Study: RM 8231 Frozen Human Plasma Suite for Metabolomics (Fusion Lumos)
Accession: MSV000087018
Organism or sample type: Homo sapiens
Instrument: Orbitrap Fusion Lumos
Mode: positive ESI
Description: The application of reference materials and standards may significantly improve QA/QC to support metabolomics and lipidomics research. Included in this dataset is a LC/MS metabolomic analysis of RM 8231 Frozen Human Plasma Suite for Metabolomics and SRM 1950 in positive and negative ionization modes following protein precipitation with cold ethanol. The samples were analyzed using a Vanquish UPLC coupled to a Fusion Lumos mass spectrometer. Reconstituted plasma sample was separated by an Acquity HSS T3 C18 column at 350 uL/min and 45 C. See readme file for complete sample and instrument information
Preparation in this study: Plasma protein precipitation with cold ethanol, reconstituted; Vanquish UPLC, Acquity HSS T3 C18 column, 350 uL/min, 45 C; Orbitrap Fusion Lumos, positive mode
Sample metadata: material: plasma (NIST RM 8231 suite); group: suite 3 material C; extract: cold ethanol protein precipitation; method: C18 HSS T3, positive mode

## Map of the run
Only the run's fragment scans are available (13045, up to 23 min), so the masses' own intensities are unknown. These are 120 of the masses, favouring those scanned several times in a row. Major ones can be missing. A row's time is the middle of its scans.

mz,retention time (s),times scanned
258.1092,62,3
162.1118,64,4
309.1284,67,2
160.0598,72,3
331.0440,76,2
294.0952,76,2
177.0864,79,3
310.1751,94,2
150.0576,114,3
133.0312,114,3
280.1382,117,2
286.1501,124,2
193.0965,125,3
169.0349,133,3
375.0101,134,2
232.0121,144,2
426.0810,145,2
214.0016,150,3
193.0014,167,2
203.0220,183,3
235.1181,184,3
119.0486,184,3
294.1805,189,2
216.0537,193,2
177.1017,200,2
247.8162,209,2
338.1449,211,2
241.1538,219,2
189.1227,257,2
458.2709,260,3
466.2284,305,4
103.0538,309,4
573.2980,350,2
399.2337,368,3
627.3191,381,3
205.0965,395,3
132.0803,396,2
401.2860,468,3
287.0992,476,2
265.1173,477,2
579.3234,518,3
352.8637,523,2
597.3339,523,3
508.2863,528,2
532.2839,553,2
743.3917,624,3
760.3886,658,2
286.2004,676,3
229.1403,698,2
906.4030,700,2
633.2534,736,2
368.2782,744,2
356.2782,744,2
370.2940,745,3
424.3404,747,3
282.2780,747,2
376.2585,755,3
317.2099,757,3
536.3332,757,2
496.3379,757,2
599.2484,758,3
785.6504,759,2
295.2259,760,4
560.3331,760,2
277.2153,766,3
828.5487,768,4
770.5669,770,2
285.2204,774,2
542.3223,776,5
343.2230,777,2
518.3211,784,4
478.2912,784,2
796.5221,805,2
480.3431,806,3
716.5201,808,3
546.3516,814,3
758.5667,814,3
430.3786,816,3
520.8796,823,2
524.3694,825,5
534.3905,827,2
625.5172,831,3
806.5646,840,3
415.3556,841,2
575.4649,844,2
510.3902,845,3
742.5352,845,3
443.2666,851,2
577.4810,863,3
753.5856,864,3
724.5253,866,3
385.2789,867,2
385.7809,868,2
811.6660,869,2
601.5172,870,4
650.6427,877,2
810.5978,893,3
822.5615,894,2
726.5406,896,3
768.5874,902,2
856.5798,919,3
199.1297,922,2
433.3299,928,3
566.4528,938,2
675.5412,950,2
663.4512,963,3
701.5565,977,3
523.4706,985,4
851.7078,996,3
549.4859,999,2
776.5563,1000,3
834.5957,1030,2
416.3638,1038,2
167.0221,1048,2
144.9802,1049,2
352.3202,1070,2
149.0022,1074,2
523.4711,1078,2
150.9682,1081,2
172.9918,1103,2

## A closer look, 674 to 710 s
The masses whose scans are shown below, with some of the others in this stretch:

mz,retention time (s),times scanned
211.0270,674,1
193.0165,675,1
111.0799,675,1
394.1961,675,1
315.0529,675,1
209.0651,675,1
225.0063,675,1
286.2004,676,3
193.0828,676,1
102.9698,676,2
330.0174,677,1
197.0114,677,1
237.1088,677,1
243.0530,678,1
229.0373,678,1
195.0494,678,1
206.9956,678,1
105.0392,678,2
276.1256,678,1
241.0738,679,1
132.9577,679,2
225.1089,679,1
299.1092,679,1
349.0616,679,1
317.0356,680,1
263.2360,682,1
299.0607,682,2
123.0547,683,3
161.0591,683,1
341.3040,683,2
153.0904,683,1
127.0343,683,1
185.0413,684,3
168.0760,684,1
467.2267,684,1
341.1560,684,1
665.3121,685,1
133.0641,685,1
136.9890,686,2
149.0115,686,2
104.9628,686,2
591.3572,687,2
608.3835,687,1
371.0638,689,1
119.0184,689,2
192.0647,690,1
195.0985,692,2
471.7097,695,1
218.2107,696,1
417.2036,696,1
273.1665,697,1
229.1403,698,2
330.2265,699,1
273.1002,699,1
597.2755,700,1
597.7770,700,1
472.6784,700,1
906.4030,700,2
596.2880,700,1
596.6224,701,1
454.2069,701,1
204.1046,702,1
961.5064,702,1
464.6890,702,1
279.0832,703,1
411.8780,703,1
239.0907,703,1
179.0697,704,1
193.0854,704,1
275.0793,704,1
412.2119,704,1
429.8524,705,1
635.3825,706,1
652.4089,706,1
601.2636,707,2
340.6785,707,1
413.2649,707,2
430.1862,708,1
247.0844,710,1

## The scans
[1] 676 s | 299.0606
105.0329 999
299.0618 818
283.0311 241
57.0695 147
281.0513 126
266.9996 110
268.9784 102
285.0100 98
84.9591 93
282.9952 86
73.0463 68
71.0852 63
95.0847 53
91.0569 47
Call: Fragments with one fitting formula: 95.0847 C7H11+, 71.0852 C5H11+, 57.0695 C4H9+. Candidate ion formulas, none certain: C10H11N4O7+ 0.11. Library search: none.

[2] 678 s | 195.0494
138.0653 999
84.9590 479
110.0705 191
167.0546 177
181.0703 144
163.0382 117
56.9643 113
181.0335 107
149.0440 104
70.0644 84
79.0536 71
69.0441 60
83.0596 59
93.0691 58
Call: Losses from the precursor: CO to 167.0546, CH2O2 to 149.0440. Fragment formulas: 181.0335 C5H9O7+, 167.0546 C5H11O6+, 149.0440 C5H9O5+. Ion formula probably C6H11O7+. Some main peaks are unassigned, so the spectrum may be mixed.

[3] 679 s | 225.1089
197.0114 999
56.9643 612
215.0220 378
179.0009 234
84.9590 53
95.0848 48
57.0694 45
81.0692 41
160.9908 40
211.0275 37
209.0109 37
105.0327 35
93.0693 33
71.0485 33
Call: Ion formula probably C10H18NaO4+. The call may need more than this one scan. Some main peaks are unassigned, so the spectrum may be mixed.

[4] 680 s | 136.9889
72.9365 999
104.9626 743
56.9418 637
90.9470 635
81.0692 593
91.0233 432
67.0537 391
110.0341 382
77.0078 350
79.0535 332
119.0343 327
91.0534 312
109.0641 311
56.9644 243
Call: Probably not a sample metabolite as such: iron adduct ion, FeC2H9O3+.

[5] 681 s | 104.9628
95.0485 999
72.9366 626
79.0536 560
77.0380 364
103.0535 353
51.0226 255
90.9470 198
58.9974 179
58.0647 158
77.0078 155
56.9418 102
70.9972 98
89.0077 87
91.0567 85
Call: Losses from the precursor: CH4O to 72.9366. Formula: undetermined. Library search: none.

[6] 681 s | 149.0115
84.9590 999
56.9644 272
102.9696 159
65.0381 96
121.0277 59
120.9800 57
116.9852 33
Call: Probably not a sample metabolite as such: calcium adduct ion, CaC3H9O4+. A better scan would help confirm this.

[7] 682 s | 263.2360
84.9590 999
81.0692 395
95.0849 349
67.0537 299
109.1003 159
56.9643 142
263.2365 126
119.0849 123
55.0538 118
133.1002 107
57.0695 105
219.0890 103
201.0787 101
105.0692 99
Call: Fragments: 119.0849 C9H11+, 109.1003 C8H13+, 95.0849 C7H11+, 81.0692 C6H9+, 67.0537 C5H7+, 55.0538 C4H7+. The ion is C18H31O+.

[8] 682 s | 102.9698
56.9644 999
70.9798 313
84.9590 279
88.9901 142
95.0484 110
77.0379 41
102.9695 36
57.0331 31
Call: Probably not a sample metabolite as such: calcium adduct ion, CaCH3O3+.

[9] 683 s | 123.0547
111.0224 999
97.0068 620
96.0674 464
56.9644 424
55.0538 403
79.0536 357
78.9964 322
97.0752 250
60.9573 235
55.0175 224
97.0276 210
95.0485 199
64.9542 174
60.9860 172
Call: Ion formula probably C6H7N2O+. A better scan would help confirm this. Some main peaks are unassigned, so the spectrum may be mixed.

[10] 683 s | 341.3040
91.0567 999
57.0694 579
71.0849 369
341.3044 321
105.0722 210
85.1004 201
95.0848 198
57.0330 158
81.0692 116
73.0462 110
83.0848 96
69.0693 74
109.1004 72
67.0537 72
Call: Fragment formulas: 71.0849 C5H11+, 57.0694 C4H9+. The ion is C21H41O3+.

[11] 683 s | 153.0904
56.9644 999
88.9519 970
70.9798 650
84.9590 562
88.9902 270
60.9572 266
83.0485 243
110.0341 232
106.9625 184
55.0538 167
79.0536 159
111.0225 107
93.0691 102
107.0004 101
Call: Losses from the precursor: C2H4O2 to 93.0691. Fragment formulas: 83.0485 C5H7O+, 79.0536 C6H7+, 55.0538 C4H7+. C9H13O2+; most likely C9H12O2 as [M+H]+. No structure assigned. Some main peaks are unassigned, so the spectrum may be mixed.

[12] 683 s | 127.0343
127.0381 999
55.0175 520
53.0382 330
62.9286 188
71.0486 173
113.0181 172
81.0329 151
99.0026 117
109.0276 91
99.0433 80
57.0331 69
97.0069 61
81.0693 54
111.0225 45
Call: Losses from the precursor: C2H4 to 99.0026. Fragments with one fitting formula: 71.0486 C4H7O+, 57.0331 C3H5O+. Formula: undetermined. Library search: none.

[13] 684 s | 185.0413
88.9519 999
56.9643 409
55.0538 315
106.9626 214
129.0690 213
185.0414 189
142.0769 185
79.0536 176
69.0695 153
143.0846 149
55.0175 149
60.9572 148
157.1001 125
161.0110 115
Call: Ion formula probably C6H10NaO5+. The call may need more than this one scan. Some main peaks are unassigned, so the spectrum may be mixed.

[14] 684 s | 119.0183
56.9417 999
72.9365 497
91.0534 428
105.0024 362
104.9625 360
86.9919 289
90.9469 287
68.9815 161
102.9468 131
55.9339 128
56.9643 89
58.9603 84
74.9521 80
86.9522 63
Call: Likely inorganic or metal-containing ion.

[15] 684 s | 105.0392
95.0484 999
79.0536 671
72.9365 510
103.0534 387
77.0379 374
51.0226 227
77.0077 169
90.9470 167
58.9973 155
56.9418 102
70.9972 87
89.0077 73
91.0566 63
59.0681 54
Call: Losses from the precursor: C2H4 to 77.0077, C2H6O to 58.9973. Formula: undetermined. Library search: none.

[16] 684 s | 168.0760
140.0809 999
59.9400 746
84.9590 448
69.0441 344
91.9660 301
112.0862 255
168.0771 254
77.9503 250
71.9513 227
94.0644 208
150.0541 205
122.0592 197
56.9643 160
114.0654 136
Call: Losses from the precursor: CO to 140.0809. Peaks explained: 140.0809 C6H10N3O+, 69.0441 C3H5N2+. Ion formula probably C7H10N3O2+.

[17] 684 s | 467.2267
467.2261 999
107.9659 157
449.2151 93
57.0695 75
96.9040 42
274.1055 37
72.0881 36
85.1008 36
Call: Losses from the precursor: H2O to 449.2151. Fragments with one fitting formula: 85.1008 C6H13+, 57.0695 C4H9+. Formula: undetermined. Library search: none.

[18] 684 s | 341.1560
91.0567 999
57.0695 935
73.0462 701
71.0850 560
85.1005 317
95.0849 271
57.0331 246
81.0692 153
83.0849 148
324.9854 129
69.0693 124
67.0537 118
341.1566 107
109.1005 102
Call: Ion formula probably C15H26NaO7+. The call may need more than this one scan.

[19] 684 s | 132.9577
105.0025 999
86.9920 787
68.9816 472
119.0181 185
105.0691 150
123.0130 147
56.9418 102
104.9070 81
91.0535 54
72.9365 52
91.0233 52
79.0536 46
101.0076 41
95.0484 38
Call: Formula: undetermined. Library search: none.

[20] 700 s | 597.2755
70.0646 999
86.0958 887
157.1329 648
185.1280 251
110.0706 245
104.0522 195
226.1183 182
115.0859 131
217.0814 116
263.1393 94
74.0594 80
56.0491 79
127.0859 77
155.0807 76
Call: Fragments with one fitting formula: 157.1329 C8H17N2O+, 115.0859 C5H11N2O+, 110.0706 C5H8N3+, 86.0958 C5H12N+, 70.0646 C4H8N+. Formula: undetermined. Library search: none.

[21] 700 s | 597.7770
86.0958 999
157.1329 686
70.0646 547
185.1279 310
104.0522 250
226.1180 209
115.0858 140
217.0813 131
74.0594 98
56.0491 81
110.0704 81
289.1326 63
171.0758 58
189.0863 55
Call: Fragments with one fitting formula: 157.1329 C8H17N2O+, 115.0858 C5H11N2O+, 86.0958 C5H12N+, 74.0594 C3H8NO+, 70.0646 C4H8N+. Formula: undetermined. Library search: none.

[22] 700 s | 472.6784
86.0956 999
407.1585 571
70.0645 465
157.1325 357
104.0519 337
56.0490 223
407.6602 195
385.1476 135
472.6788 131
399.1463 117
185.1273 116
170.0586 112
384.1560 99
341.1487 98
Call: Fragments with one fitting formula: 157.1325 C8H17N2O+, 86.0956 C5H12N+, 70.0645 C4H8N+, 56.0490 C3H6N+. Formula: undetermined. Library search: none.

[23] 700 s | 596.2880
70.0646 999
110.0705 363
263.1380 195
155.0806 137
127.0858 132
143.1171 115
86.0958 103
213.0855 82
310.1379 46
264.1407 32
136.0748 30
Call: Fragments with one fitting formula: 155.0806 C7H11N2O2+, 143.1171 C7H15N2O+, 127.0858 C6H11N2O+, 110.0705 C5H8N3+, 70.0646 C4H8N+. Candidate ion formulas, none certain: C31H42N5O5S+ 0.09. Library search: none.

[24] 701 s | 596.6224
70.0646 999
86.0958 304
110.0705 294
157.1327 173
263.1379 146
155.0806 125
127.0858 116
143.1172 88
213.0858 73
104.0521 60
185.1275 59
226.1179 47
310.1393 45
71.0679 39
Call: Fragments with one fitting formula: 157.1327 C8H17N2O+, 155.0806 C7H11N2O2+, 110.0705 C5H8N3+, 86.0958 C5H12N+, 70.0646 C4H8N+. Formula: undetermined. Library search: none.

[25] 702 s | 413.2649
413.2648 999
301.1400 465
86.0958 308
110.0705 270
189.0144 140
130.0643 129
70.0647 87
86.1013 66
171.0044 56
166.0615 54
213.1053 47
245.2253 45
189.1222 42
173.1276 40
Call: Fragments with one fitting formula: 173.1276 C8H17N2O2+, 130.0643 C9H8N+, 110.0705 C5H8N3+, 86.0958 C5H12N+, 70.0647 C4H8N+. Formula: undetermined. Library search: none.

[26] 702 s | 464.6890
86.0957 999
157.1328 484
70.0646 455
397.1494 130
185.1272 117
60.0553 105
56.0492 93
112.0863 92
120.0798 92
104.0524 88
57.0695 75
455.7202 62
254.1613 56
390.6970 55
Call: Fragments with one fitting formula: 157.1328 C8H17N2O+, 112.0863 C5H10N3+, 86.0957 C5H12N+, 70.0646 C4H8N+, 56.0492 C3H6N+. Formula: undetermined. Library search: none.

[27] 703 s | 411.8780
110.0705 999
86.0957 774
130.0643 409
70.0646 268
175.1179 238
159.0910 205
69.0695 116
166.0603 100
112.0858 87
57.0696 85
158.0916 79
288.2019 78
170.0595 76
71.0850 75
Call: Fragments with one fitting formula: 159.0910 C10H11N2+, 130.0643 C9H8N+, 110.0705 C5H8N3+, 86.0957 C5H12N+, 70.0646 C4H8N+. Formula: undetermined. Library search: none.

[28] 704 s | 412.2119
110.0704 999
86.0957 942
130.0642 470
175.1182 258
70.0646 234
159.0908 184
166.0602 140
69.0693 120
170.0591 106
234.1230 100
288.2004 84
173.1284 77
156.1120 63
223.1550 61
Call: Fragments with one fitting formula: 159.0908 C10H11N2+, 130.0642 C9H8N+, 110.0704 C5H8N3+, 86.0957 C5H12N+, 70.0646 C4H8N+. Formula: undetermined. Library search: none.

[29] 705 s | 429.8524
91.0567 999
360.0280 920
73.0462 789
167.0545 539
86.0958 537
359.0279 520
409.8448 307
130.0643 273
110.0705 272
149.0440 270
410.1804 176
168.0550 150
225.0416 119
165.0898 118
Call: Losses from the precursor: HF to 409.8448. Fragments with one fitting formula: 130.0643 C9H8N+, 110.0705 C5H8N3+, 86.0958 C5H12N+. Formula: undetermined. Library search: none.

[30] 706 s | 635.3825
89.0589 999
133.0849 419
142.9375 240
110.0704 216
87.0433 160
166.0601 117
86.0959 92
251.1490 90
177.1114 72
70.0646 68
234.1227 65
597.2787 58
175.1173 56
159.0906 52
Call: Likely HO-PEG14-OH, OCCOCCOCCOCCOCCOCCOCCOCCOCCOCCOCCOCCOCCOCCO (C28H58O15, [M+H]+). A better scan would help confirm this.
Chance of each structure for C28H58O15 [M+H]+: HO-PEG14-OH, OCCOCCOCCOCCOCCOCCOCCOCCOCCOCCOCCOCCOCCOCCO, p=0.77; not listed, p=0.23

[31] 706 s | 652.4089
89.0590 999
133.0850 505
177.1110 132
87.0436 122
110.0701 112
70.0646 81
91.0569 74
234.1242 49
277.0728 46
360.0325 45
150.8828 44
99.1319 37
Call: Elutes with scan 30, and together they fit one molecule, C28H58O15, as [M+H]+ there and [M+NH4]+ here. Assigned product ions: 177.1110 C8H17O4+, 133.0850 C6H13O3+, 89.0590 C4H9O2+, 87.0436 C4H7O2+. Likely HO-PEG14-OH, OCCOCCOCCOCCOCCOCCOCCOCCOCCOCCOCCOCCOCCOCCO (C28H58O15, [M+NH4]+).
Chance of each structure for C28H58O15 [M+NH4]+: HO-PEG14-OH, OCCOCCOCCOCCOCCOCCOCCOCCOCCOCCOCCOCCOCCOCCO, p=0.84; not listed, p=0.16

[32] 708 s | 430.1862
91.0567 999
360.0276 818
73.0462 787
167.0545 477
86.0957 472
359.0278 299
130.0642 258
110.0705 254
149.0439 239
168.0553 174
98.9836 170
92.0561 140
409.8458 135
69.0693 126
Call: Fragments with one fitting formula: 149.0439 C5H9O5+, 130.0642 C9H8N+, 110.0705 C5H8N3+, 86.0957 C5H12N+, 69.0693 C5H9+. Formula: undetermined. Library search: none.

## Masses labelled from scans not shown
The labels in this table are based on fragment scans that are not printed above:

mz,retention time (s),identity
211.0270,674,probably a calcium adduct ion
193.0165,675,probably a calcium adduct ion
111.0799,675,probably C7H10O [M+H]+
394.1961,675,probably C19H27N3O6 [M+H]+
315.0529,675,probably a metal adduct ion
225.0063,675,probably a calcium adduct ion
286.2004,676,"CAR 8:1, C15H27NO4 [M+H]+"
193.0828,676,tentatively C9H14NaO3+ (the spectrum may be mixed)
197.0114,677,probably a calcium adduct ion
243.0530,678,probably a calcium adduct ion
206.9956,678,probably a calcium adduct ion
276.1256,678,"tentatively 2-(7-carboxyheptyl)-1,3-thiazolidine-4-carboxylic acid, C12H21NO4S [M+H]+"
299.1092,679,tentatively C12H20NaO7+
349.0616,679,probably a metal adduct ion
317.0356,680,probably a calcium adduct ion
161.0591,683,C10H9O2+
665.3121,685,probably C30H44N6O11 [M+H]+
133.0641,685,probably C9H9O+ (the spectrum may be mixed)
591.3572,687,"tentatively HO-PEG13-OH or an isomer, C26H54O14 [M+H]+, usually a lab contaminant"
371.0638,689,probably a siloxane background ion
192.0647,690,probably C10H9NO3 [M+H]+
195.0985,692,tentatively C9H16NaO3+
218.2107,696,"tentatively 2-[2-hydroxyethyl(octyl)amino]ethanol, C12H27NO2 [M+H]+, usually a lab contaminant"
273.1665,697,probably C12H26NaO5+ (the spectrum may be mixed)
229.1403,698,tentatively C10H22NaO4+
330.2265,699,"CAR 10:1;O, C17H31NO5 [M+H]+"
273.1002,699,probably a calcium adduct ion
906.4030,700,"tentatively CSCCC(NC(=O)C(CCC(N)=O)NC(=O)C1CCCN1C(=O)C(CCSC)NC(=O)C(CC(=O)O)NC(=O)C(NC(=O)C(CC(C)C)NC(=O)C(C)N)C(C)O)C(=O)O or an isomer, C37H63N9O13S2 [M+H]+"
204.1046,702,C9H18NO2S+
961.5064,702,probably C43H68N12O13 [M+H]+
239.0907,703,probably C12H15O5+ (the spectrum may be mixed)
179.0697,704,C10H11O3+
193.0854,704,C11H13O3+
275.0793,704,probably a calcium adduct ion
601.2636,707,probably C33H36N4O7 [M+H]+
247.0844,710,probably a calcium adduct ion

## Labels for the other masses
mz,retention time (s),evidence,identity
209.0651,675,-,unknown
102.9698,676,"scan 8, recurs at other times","probably a calcium adduct ion (perhaps background, or a peak's tail)"
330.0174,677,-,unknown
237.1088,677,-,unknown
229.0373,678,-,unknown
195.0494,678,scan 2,tentatively C6H11O7+ (the spectrum may be mixed)
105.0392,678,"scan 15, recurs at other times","unknown (perhaps background, or a peak's tail)"
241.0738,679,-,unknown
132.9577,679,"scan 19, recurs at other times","unknown (perhaps background, or a peak's tail)"
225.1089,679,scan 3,tentatively C10H18NaO4+ (the spectrum may be mixed)
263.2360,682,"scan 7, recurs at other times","C18H31O+ (perhaps background, or a peak's tail)"
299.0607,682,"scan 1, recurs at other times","unknown (perhaps background, or a peak's tail)"
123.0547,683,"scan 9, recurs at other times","tentatively C6H7N2O+ (the spectrum may be mixed) (perhaps background, or a peak's tail)"
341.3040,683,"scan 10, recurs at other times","C21H41O3+ (perhaps background, or a peak's tail)"
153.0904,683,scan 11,probably C9H12O2 [M+H]+ (the spectrum may be mixed)
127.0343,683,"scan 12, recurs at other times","unknown (perhaps background, or a peak's tail)"
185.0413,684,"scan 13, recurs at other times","tentatively C6H10NaO5+ (the spectrum may be mixed) (perhaps background, or a peak's tail)"
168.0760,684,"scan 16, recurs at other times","tentatively C7H10N3O2+ (perhaps background, or a peak's tail)"
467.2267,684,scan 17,unknown
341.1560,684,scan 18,tentatively C15H26NaO7+
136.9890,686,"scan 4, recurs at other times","probably an iron adduct ion (perhaps background, or a peak's tail)"
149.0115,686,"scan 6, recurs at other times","probably a calcium adduct ion (perhaps background, or a peak's tail)"
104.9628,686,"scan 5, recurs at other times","unknown (perhaps background, or a peak's tail)"
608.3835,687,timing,"probably [M+NH4]+ of the molecule that gives 591.3572 (tentatively HO-PEG13-OH or an isomer), usually a lab contaminant"
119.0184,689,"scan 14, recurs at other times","probably an inorganic or metal-containing ion (perhaps background, or a peak's tail)"
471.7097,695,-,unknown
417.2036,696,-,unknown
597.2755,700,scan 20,unknown
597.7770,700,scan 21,unknown
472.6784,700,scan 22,unknown
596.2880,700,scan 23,unknown
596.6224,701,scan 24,unknown
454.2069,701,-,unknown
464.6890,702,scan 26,unknown
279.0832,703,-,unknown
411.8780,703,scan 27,unknown
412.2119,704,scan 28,unknown
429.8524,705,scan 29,unknown
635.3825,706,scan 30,"likely HO-PEG14-OH, C28H58O15 [M+H]+, usually a lab contaminant"
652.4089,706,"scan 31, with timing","probably [M+NH4]+ of the molecule that gives 635.3825 (likely HO-PEG14-OH), usually a lab contaminant"
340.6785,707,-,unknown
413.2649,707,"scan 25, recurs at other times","unknown (perhaps background, or a peak's tail)"
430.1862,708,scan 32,unknown

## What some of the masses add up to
- At 687 s, 2 masses probably come from one molecule, tentatively HO-PEG13-OH or an isomer (C26H54O14), usually a lab contaminant: 591.3572 [M+H]+ and 608.3835 [M+NH4]+.
- At 706 s, 2 masses probably come from one molecule, likely HO-PEG14-OH (C28H58O15), usually a lab contaminant: 635.3825 [M+H]+ and 652.4089 [M+NH4]+.